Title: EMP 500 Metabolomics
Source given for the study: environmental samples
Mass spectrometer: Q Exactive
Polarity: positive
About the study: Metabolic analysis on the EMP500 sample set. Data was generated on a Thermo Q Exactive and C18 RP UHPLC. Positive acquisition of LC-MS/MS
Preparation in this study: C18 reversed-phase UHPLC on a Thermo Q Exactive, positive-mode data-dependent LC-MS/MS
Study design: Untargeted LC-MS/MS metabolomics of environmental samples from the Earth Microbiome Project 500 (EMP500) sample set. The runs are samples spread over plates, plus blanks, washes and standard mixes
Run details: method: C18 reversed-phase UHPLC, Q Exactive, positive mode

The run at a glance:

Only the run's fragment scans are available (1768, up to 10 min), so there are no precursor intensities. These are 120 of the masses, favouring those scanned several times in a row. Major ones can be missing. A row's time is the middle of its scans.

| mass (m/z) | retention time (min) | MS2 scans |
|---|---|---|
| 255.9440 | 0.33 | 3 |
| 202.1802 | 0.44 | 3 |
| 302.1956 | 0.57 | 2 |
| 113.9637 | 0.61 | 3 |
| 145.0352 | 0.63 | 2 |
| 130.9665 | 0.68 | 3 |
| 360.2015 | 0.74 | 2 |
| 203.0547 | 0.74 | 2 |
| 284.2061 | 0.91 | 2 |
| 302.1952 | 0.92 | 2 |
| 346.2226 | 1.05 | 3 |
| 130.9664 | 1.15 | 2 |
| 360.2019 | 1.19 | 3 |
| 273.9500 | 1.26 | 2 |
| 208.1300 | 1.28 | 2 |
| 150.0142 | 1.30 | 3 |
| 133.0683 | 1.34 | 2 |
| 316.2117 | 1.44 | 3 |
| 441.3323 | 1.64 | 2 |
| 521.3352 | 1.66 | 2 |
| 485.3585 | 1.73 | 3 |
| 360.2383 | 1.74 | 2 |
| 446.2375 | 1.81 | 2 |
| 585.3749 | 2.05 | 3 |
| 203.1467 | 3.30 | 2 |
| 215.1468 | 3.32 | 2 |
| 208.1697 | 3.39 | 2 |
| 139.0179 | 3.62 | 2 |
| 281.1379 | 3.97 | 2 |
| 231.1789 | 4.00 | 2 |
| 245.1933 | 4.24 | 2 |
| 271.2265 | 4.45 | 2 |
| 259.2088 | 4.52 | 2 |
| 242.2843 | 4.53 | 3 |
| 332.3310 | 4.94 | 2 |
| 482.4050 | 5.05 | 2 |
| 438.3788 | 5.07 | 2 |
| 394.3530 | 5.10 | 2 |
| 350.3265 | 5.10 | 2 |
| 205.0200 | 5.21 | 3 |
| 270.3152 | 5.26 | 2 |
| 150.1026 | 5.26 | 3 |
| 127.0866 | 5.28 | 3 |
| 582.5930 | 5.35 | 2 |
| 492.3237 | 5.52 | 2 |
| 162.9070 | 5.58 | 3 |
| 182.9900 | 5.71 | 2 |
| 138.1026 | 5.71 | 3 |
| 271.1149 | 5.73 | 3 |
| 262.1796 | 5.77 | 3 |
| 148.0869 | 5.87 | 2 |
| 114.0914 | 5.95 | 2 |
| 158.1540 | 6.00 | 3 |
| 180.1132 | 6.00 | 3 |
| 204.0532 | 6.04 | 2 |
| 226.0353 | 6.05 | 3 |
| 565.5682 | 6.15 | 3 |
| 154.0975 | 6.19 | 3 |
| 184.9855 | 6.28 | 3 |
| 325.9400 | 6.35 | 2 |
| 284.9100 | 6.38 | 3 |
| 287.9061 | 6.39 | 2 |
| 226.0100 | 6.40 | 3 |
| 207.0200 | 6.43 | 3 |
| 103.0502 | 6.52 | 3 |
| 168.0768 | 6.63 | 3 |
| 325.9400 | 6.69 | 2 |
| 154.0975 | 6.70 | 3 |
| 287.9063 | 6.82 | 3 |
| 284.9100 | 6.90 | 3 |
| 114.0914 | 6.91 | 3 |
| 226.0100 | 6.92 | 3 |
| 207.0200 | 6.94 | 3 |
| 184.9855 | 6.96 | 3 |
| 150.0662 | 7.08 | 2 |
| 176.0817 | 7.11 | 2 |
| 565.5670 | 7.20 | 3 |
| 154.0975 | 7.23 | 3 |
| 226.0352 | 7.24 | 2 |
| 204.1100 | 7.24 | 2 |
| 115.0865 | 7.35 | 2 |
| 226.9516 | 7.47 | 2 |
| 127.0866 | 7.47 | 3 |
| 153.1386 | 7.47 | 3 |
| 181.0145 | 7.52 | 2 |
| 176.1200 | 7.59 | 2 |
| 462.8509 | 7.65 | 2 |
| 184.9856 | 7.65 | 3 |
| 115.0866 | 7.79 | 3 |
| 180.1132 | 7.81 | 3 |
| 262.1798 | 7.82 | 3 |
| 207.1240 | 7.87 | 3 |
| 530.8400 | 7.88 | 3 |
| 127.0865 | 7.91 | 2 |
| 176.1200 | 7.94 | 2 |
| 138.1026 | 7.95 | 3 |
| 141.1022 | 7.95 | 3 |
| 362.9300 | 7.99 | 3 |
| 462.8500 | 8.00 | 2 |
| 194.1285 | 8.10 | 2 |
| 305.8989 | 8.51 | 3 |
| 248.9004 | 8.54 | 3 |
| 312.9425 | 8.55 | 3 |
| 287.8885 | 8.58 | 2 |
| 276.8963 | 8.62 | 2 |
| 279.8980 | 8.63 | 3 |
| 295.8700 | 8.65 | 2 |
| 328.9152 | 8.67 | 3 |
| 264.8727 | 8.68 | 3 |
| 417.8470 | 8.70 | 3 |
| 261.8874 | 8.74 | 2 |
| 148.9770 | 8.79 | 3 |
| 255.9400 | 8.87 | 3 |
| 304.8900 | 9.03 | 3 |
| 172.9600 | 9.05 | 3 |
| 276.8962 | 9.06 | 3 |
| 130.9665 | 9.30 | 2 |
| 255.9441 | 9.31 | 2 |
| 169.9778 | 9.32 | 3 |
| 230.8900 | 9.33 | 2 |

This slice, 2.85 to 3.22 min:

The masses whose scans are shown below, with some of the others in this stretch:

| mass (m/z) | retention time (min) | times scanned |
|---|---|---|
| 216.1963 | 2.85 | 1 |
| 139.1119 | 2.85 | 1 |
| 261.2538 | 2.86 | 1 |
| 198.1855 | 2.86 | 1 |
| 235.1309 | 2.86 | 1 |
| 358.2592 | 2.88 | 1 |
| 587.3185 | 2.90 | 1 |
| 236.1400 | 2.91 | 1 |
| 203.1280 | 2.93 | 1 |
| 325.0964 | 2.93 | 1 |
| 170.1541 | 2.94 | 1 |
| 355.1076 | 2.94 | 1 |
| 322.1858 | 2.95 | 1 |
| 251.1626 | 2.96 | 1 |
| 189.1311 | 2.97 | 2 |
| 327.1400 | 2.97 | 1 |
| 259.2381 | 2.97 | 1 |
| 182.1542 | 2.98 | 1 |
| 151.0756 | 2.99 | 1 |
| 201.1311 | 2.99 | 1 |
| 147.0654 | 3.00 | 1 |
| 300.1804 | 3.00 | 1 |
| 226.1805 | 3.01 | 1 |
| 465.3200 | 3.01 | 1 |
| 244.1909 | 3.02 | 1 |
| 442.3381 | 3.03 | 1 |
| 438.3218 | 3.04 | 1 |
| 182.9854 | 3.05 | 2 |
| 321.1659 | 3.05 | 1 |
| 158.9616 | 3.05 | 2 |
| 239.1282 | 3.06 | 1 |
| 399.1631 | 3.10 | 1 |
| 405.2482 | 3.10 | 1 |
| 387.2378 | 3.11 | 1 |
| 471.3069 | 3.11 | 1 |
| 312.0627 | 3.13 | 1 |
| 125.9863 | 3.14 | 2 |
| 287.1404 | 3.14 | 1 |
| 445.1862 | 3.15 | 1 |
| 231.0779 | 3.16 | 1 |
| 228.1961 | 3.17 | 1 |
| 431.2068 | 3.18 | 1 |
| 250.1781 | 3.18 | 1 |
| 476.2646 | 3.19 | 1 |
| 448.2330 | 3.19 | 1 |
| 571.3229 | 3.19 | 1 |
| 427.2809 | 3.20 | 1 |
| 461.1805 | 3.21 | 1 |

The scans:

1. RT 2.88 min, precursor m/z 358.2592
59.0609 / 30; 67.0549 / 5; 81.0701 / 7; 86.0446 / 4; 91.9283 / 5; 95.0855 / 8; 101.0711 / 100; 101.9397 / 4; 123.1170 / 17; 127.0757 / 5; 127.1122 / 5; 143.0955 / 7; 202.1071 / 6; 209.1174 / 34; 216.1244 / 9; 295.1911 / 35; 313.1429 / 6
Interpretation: Tentative composition C19H36NO5+. A better scan would help confirm this. Much of the strong signal is not assigned to this ion.

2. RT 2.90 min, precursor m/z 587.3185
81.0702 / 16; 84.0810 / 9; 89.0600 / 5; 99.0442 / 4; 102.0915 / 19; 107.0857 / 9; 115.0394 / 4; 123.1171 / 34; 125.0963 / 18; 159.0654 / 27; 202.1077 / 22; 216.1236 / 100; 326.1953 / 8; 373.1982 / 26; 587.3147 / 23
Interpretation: By mass alone: 123.1171 C9H15+, 107.0857 C8H11+, 84.0810 C5H10N+, 81.0702 C6H9+. No confident formula. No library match.

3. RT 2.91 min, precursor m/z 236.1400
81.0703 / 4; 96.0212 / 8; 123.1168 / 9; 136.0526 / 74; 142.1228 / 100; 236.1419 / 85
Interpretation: Tentative composition C11H23ClNO2+. A better scan would help confirm this. Confidence 0.65.
Peaks:
236.1419 C11H23ClNO2+ precursor
142.1228 C8H16NO+
136.0526 C5H11ClNO+
123.1168 C9H15+
96.0212 C2H7ClNO+
Chance of each structure for C11H22ClNO2 [M+H]+:
0.10 CC1(C)CC(O)CC(C)(C)N1OCCCl (in silico)
0.90 not listed

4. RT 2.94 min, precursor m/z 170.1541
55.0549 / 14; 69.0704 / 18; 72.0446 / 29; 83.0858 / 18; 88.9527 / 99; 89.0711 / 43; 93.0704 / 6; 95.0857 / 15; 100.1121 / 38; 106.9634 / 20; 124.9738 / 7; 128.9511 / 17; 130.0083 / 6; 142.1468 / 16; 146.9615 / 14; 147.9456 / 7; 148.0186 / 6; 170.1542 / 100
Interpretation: C10H20NO+; most likely C10H19NO as [M+H]+. No structure assigned.

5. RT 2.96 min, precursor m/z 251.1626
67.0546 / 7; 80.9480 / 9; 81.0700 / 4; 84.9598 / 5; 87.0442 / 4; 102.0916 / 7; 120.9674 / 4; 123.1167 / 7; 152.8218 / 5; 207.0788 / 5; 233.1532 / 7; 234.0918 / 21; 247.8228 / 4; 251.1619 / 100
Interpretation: Neutral losses: H2O to 233.1532. By mass alone: 123.1167 C9H15+, 87.0442 C4H7O2+, 81.0700 C6H9+, 67.0546 C5H7+. No confident formula. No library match.

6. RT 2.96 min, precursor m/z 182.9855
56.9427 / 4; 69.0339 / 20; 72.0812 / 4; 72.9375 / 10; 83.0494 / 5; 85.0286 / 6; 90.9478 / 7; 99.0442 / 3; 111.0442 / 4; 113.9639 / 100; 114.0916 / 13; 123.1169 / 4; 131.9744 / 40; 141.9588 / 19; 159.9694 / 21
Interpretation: Reads as inorganic or metal-containing ion. Confidence 0.80.

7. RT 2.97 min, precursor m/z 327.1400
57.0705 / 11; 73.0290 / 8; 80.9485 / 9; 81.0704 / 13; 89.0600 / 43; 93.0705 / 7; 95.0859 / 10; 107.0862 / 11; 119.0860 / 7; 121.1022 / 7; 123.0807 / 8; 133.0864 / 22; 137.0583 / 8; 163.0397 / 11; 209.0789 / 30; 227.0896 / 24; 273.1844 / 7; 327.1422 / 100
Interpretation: C14H24NaO7+; most likely C14H24O7 as [M+Na]+. No structure assigned. A better scan would help confirm this. Confidence 0.90.
Peaks:
327.1422 C14H24NaO7+ precursor
227.0896 C9H16NaO5+
209.0789 C9H14NaO4+
163.0397 C9H7O3+
137.0583 C6H10NaO2+
133.0864 C6H13O3+
123.0807 C8H11O+
121.1022 C9H13+
119.0860 C9H11+
107.0862 C8H11+
95.0859 C7H11+
93.0705 C7H9+
89.0600 C4H9O2+
81.0704 C6H9+
73.0290 C3H5O2+
57.0705 C4H9+

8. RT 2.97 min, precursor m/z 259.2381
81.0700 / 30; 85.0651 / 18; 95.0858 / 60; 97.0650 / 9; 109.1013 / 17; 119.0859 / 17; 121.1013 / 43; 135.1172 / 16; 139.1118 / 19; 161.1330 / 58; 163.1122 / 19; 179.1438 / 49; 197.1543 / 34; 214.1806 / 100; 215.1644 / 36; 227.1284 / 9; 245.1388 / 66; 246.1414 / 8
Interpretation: C14H31N2O2+; most likely C14H30N2O2 as [M+H]+. No structure assigned. A better scan would help confirm this. Confidence 0.75.
Peaks:
214.1806 C12H24NO2+
139.1118 C9H15O+
135.1172 C10H15+
121.1013 C9H13+
119.0859 C9H11+
109.1013 C8H13+
97.0650 C6H9O+
95.0858 C7H11+
85.0651 C5H9O+
81.0700 C6H9+

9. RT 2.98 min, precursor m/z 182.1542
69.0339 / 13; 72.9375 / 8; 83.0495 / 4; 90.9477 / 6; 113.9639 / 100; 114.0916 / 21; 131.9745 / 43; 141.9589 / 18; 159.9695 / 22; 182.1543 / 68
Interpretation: Tentative composition C11H20NO+. This ion alone may not settle the call. Much of the strong signal is not assigned to this ion.

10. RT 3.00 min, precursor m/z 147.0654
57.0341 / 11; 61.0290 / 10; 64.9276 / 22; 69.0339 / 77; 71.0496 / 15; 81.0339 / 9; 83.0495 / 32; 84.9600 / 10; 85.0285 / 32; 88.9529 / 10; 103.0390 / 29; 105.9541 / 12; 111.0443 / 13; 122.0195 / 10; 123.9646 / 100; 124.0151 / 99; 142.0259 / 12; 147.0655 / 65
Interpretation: Composition C6H11O4+; not identified further.

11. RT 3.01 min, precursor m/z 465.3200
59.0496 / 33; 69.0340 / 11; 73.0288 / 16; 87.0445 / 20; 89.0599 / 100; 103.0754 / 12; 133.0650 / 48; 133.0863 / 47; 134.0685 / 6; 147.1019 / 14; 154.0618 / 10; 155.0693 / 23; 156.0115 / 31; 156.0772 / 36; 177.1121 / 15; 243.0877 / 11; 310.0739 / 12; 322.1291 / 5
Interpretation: Tentative composition C27H45O6+. Confidence 0.51.
Peaks:
243.0877 C11H15O6+
155.0693 C8H11O3+
147.1019 C7H15O3+
133.0650 C9H9O+
103.0754 C5H11O2+
87.0445 C4H7O2+
73.0288 C3H5O2+
69.0340 C4H5O+
59.0496 C3H7O+

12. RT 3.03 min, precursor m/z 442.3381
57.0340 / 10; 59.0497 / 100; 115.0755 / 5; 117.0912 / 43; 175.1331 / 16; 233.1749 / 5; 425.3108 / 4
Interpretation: Likely PPG (7), CC(O)COC(C)COC(C)COC(C)COC(C)COC(C)COC(C)CO (C21H44O8, [M+NH4]+). Confidence 0.86.
Peaks:
233.1749 C12H25O4+
175.1331 C9H19O3+
117.0912 C6H13O2+
115.0755 C6H11O2+
59.0497 C3H7O+
57.0340 C3H5O+
Chance of each structure for C21H44O8 [M+NH4]+:
0.86 PPG (7), CC(O)COC(C)COC(C)COC(C)COC(C)COC(C)COC(C)CO
0.03 CC(O)COCC(C)OCC(C)OCC(C)OCC(C)OCC(C)OCC(C)O
0.11 not listed

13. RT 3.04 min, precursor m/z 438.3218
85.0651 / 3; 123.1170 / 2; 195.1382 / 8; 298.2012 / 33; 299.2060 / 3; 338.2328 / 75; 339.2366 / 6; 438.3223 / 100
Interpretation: Tentative composition C25H44NO5+. A better scan would help confirm this. Confidence 0.80.
Peaks:
438.3223 C25H44NO5+ precursor
338.2328 C19H32NO4+
298.2012 C16H28NO4+
195.1382 C12H19O2+

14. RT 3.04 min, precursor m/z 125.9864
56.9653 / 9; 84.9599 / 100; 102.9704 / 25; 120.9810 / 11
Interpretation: Probably not a sample metabolite as such: calcium adduct ion, CaC3H4NO2+. Confidence 0.65.

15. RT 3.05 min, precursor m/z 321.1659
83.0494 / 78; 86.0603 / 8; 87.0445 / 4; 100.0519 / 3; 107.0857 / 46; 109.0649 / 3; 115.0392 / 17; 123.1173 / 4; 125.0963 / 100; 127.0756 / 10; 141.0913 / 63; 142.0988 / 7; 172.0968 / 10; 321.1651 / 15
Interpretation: C13H25N2O7+; most likely C13H21NO7 as [M+NH4]+. No structure assigned. This ion alone may not settle the call. Confidence 0.74.
Peaks:
321.1651 C13H25N2O7+ precursor
172.0968 C8H14NO3+
141.0913 C8H13O2+
127.0756 C7H11O2+
125.0963 C8H13O+
115.0392 C5H7O3+
107.0857 C8H11+
86.0603 C4H8NO+
83.0494 C5H7O+

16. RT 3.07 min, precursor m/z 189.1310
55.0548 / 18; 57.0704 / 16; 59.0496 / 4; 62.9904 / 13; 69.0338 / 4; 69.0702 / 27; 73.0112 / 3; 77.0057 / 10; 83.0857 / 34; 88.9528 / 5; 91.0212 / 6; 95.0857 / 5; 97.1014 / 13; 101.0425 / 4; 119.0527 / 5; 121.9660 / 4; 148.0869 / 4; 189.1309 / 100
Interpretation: C10H21OS+; most likely C10H20OS as [M+H]+. No structure assigned. Confidence 0.73.
Peaks:
189.1309 C10H21OS+ precursor
119.0527 C5H11OS+
101.0425 C5H9S+
97.1014 C7H13+
95.0857 C7H11+
91.0212 C3H7OS+
83.0857 C6H11+
77.0057 C2H5OS+
73.0112 C3H5S+
69.0702 C5H9+
69.0338 C4H5O+
62.9904 CH3OS+
59.0496 C3H7O+
57.0704 C4H9+
55.0548 C4H7+
Chance of each structure for C10H20OS [M+H]+:
0.15 CCCCCCCCCC=S=O (in silico)
0.85 not listed

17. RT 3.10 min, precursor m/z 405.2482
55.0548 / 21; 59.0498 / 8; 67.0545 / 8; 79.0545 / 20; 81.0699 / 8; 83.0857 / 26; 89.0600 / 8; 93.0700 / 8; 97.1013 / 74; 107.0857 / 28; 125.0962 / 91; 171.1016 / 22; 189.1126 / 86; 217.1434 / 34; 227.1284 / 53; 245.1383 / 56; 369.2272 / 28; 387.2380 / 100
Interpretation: Tentative composition C20H37O8+.
Peaks:
387.2380 C20H35O7+
369.2272 C20H33O6+
245.1383 C12H21O5+
227.1284 C12H19O4+
217.1434 C11H21O4+
189.1126 C9H17O4+
171.1016 C9H15O3+
125.0962 C8H13O+
107.0857 C8H11+
97.1013 C7H13+
93.0700 C7H9+
89.0600 C4H9O2+
83.0857 C6H11+
81.0699 C6H9+
79.0545 C6H7+
67.0545 C5H7+
59.0498 C3H7O+
55.0548 C4H7+

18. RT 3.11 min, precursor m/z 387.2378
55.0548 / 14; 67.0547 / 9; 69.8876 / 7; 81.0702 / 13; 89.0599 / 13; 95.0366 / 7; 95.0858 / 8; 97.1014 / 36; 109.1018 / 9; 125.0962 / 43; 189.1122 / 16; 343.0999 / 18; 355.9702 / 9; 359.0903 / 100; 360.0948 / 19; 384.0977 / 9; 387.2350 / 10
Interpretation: Composition C20H35O7+; not identified further. A better scan would help confirm this.

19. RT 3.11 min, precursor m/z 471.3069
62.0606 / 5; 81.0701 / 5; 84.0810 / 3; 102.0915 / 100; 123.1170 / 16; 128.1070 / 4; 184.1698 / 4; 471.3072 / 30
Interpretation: Tentative composition C24H43N2O7+. Confidence 0.80.
Peaks:
471.3072 C24H43N2O7+ precursor
128.1070 C7H14NO+
123.1170 C9H15+
102.0915 C5H12NO+
81.0701 C6H9+
62.0606 C2H8NO+

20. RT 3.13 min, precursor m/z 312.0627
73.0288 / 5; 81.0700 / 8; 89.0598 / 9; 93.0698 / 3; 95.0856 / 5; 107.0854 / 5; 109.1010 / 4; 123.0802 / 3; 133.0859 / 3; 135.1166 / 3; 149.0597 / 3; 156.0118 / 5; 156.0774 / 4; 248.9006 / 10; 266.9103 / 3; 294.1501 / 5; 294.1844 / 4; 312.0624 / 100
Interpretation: By mass alone: 109.1010 C8H13+, 107.0854 C8H11+, 95.0856 C7H11+, 93.0698 C7H9+, 89.0598 C4H9O2+, 81.0700 C6H9+, 73.0288 C3H5O2+. No confident formula. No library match.

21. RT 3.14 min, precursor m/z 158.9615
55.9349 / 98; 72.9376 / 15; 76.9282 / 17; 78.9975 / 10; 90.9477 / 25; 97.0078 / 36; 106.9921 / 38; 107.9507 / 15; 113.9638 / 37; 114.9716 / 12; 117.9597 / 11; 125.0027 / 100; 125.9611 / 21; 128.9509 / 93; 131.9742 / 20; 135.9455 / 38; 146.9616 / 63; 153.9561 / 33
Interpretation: Reads as salt cluster ion. Confidence 0.80.

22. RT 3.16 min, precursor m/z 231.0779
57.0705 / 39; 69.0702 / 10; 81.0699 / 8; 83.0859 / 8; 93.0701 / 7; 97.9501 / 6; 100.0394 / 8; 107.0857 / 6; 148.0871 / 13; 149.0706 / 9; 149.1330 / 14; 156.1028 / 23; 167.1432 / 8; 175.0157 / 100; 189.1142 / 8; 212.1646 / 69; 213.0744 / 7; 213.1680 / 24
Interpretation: Tentative composition C10H16O4P+. A better scan would help confirm this.

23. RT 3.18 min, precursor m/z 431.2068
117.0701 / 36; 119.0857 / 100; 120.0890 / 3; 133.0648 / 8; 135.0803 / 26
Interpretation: Tentative composition C24H31O7+. Confidence 0.63.
Peaks:
135.0803 C9H11O+
133.0648 C9H9O+
119.0857 C9H11+
117.0701 C9H9+

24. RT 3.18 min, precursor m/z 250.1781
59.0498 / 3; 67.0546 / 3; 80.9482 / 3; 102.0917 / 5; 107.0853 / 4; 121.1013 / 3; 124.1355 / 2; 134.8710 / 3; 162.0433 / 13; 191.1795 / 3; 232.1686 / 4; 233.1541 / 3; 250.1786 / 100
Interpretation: Composition C13H25NNaO2+; not identified further. This ion alone may not settle the call.

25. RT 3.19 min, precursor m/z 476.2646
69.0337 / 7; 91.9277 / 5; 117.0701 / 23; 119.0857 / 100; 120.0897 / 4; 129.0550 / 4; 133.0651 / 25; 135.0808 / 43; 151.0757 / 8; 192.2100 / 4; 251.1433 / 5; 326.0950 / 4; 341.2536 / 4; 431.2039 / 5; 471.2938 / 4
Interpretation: Tentative formulas, best first: C26H38NO7+, score 0.52. Under C26H38NO7+: assigned ions: 431.2039 C24H31O7+, 251.1433 C18H19O+, 151.0757 C9H11O2+, 135.0808 C9H11O+, 133.0651 C9H9O+, 129.0550 C6H9O3+, 119.0857 C9H11+, 117.0701 C9H9+, 69.0337 C4H5O+. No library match.

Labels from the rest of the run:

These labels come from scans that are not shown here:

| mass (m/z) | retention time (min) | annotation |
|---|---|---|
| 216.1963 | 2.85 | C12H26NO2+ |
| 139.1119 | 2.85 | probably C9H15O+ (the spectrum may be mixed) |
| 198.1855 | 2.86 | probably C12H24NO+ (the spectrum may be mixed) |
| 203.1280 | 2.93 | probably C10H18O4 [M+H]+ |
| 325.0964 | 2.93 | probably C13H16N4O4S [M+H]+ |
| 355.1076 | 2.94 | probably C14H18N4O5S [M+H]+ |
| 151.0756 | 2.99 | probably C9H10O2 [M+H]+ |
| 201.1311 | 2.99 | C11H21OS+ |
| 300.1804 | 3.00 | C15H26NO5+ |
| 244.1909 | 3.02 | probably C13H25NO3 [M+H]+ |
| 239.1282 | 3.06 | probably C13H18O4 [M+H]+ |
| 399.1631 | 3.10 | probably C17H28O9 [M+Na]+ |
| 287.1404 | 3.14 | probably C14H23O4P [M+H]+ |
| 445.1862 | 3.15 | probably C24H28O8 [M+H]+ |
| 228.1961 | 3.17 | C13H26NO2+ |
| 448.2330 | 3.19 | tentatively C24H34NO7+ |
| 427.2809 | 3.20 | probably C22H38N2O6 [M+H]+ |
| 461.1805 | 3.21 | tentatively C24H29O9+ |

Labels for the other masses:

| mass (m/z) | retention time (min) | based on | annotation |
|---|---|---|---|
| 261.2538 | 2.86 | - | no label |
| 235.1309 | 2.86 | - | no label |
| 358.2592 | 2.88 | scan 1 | tentatively C19H36NO5+ (the spectrum may be mixed) |
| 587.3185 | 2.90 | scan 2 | no label |
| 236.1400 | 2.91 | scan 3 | tentatively C11H23ClNO2+ |
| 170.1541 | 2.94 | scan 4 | probably C10H19NO [M+H]+ |
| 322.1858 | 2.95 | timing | probably [M+NH4]+ of the molecule that gives 327.1400 (C14H24O7) |
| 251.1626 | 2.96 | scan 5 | no label |
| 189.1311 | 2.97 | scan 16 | probably C10H20OS [M+H]+ |
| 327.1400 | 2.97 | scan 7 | probably C14H24O7 [M+Na]+ |
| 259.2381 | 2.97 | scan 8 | probably C14H30N2O2 [M+H]+ |
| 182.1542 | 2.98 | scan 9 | tentatively C11H20NO+ (the spectrum may be mixed) |
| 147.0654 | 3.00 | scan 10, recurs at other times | probably C6H11O4+ (perhaps background, or a peak's tail) |
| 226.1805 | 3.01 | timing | probably [M+H-H2O]+ of the molecule that gives 244.1909 (C13H25NO3) |
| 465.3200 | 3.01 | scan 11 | tentatively C27H45O6+ |
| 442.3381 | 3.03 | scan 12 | likely PPG (7), C21H44O8 [M+NH4]+, usually a lab contaminant |
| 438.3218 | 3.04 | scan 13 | tentatively C25H44NO5+ |
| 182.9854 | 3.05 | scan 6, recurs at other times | probably an inorganic or metal-containing ion (perhaps background, or a peak's tail) |
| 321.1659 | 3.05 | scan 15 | probably C13H21NO7 [M+NH4]+ |
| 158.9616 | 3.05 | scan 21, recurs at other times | probably a salt cluster ion (perhaps background, or a peak's tail) |
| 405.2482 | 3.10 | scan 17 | tentatively C20H37O8+ |
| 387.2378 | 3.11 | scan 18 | probably C20H35O7+ |
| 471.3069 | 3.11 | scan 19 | tentatively C24H43N2O7+ |
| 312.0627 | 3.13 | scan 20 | no label |
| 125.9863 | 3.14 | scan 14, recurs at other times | probably a calcium adduct ion (perhaps background, or a peak's tail) |
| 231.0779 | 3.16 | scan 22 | tentatively C10H16O4P+ |
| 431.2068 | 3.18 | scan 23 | tentatively C24H31O7+ |
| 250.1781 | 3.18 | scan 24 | probably C13H25NNaO2+ |
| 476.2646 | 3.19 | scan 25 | no label |
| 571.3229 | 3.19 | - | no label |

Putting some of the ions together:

- At 2.97 min, 2 masses probably come from one molecule, C14H24O7: 327.1400 [M+Na]+ and 322.1858 [M+NH4]+.
- At 3.02 min, 2 masses probably come from one molecule, C13H25NO3: 244.1909 [M+H]+ and 226.1805 [M+H-H2O]+.